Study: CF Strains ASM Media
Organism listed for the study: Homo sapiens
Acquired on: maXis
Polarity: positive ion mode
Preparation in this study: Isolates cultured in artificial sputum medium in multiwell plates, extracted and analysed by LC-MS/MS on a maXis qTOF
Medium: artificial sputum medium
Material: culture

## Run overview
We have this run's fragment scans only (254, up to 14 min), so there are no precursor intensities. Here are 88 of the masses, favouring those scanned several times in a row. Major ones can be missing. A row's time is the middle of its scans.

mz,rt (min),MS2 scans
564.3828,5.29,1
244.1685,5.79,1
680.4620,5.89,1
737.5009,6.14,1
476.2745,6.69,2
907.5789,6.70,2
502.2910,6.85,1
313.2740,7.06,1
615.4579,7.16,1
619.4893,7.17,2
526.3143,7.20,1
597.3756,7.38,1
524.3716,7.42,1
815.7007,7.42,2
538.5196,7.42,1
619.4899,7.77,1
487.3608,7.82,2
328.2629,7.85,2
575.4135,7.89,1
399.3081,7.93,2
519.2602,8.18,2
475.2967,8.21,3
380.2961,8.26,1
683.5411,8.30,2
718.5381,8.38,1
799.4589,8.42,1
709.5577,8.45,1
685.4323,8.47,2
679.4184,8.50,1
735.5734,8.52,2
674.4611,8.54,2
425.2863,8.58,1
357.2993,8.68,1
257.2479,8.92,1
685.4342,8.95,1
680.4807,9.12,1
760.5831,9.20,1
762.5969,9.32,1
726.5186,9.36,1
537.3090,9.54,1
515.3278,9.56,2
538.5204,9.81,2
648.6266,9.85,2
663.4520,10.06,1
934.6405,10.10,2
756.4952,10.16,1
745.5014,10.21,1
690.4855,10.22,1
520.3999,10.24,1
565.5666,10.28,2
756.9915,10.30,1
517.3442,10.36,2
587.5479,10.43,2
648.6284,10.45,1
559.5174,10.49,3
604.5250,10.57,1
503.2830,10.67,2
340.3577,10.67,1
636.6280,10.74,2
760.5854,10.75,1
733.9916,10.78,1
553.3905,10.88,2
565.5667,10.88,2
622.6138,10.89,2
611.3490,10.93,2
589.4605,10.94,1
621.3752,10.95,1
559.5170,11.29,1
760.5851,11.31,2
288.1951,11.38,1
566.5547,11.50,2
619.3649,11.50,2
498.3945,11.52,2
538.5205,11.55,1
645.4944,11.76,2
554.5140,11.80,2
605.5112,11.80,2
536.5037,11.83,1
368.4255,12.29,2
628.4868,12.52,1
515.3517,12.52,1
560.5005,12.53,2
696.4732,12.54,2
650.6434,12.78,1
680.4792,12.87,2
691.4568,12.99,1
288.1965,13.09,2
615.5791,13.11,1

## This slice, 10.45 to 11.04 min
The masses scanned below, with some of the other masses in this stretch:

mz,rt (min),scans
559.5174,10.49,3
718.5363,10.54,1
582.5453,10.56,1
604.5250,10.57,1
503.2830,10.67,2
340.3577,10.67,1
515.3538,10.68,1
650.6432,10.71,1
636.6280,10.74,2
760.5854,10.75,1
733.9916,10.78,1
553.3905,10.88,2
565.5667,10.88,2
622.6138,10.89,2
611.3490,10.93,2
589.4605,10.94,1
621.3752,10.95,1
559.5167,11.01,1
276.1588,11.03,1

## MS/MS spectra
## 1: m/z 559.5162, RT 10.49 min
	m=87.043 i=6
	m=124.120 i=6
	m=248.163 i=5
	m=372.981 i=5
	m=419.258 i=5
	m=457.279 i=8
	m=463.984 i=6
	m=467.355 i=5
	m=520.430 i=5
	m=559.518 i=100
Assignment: Tentative composition C34H68N2NaO2+. Another ion of the same compound would help confirm this.

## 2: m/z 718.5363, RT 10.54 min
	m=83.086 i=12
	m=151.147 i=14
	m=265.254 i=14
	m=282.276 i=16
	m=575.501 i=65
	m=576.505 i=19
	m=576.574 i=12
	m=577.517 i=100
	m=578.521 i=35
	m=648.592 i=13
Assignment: Tentative composition C39H77NO8P+. Class: Glycerophospholipids.
Peaks: 83.086 = C6H11+ | 265.254 = C18H33O+ | 575.501 = C37H67O4+ | 576.574 = C38H74NO2+ loss of CH3O6P | 577.517 = C37H69O4+ loss of C2H8NO4P

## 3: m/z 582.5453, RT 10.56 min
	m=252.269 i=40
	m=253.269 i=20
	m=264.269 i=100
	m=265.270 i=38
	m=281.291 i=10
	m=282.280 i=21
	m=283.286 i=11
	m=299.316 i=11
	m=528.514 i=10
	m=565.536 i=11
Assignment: Likely the lipid Cer 36:1;O3 (C36H71NO4, [M+H]+).
Peaks: 252.269 = C17H34N+ | 264.269 = C18H34N+ | 282.280 = C18H36NO+ | 528.514 = C36H66NO+ loss of 3 H2O

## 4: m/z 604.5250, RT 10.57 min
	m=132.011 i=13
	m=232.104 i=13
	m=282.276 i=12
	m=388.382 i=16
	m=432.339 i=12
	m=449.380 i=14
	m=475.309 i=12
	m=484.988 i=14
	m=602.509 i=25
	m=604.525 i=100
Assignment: Comes out with scan 3, and the two masses fit one molecule, C36H71NO4, as [M+H]+ there and [M+Na]+ here. So this ion is probably C36H71NNaO4+.

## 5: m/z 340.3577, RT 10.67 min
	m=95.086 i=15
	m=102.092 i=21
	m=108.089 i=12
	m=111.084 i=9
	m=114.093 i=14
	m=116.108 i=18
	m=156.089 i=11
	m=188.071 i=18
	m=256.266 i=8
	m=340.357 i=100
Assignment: Tentative composition C22H46NO+.

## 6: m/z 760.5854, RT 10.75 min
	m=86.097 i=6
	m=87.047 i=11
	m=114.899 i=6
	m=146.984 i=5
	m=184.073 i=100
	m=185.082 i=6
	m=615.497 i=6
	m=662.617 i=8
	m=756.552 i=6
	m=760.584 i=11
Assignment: Likely the lipid PC 34:1 (C42H82NO8P, [M+H]+).
Peaks: 86.097 = C5H12N+ | 146.984 = C4H4O4P+ | 184.073 = C5H15NO4P+ | 185.082 = C9H13O4+ | 615.497 = C39H67O5+ | 760.584 = precursor

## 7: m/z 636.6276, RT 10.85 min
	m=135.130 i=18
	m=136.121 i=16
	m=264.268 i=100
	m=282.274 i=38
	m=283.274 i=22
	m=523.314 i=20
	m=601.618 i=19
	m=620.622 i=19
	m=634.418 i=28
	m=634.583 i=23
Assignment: Tentatively the lipid Cer 41:1;O2 (C41H81NO3, [M+H]+). Much of the strong signal is not assigned to this ion.

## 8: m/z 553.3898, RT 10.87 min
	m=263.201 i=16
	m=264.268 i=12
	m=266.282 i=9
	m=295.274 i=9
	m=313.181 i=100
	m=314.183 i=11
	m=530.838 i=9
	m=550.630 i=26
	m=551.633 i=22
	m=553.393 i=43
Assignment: Tentative composition C30H58NaO5S+. This scan alone may not settle the call.
Chance of each structure for C30H58O5S [M+Na]+: Didodecyl 3,3'-sulphinylbispropionate, CCCCCCCCCCCCOC(=O)CC[S+]([O-])CCC(=O)OCCCCCCCCCCCC, p=0.24 | none of these, p=0.76
Peaks: 263.201 = C17H27O2+ | 553.393 = precursor

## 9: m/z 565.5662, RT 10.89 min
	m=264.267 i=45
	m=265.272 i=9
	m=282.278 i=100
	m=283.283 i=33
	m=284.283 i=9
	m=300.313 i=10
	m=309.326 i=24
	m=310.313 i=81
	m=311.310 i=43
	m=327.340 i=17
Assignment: Tentatively N-[2-(hexadecanoylamino)ethyl]octadecanamide, CCCCCCCCCCCCCCCCCC(=O)NCCNC(=O)CCCCCCCCCCCCCCC or a related isomer (C36H72N2O2, [M+H]+). This scan alone may not settle the call.
Peaks: 264.267 = C18H34N+ | 282.278 = C18H36NO+ | 309.326 = C20H41N2+ | 310.313 = C20H40NO+

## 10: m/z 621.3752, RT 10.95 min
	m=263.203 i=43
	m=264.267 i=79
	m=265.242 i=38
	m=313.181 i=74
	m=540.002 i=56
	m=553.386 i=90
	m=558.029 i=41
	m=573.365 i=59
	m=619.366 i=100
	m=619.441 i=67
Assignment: Formula: undetermined. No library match.

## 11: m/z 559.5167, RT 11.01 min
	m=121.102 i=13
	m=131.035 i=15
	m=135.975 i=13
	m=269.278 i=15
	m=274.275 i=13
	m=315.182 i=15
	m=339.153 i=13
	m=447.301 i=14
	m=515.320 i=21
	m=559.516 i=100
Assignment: Tentative composition C34H68N2NaO2+. Another ion of the same compound would help confirm this.

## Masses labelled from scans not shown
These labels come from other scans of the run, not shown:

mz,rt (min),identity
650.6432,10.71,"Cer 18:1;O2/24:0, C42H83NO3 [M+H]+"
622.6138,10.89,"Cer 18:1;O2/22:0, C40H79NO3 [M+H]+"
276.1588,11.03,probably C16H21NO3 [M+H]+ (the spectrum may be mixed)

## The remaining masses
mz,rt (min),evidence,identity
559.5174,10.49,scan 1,tentatively C34H68N2NaO2+
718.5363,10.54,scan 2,tentatively C39H77NO8P+
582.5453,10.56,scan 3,"likely Cer 36:1;O3, C36H71NO4 [M+H]+"
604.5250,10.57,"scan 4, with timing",probably [M+Na]+ of the molecule that gives 582.5453 (likely Cer 36:1;O3)
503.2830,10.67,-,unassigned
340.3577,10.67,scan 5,tentatively C22H46NO+
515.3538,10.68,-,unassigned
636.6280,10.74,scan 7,"tentatively Cer 41:1;O2, C41H81NO3 [M+H]+ (the spectrum may be mixed)"
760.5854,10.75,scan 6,"likely PC 34:1, C42H82NO8P [M+H]+"
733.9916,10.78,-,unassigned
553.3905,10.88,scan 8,tentatively C30H58NaO5S+
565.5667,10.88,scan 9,"tentatively N-[2-(hexadecanoylamino)ethyl]octadecanamide or an isomer, C36H72N2O2 [M+H]+, usually a lab contaminant"
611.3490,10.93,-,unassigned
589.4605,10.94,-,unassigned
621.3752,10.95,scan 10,unassigned
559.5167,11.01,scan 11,tentatively C34H68N2NaO2+

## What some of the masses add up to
- At 10.56 min, 2 masses probably come from one molecule, likely Cer 36:1;O3 (C36H71NO4): 582.5453 [M+H]+ and 604.5250 [M+Na]+.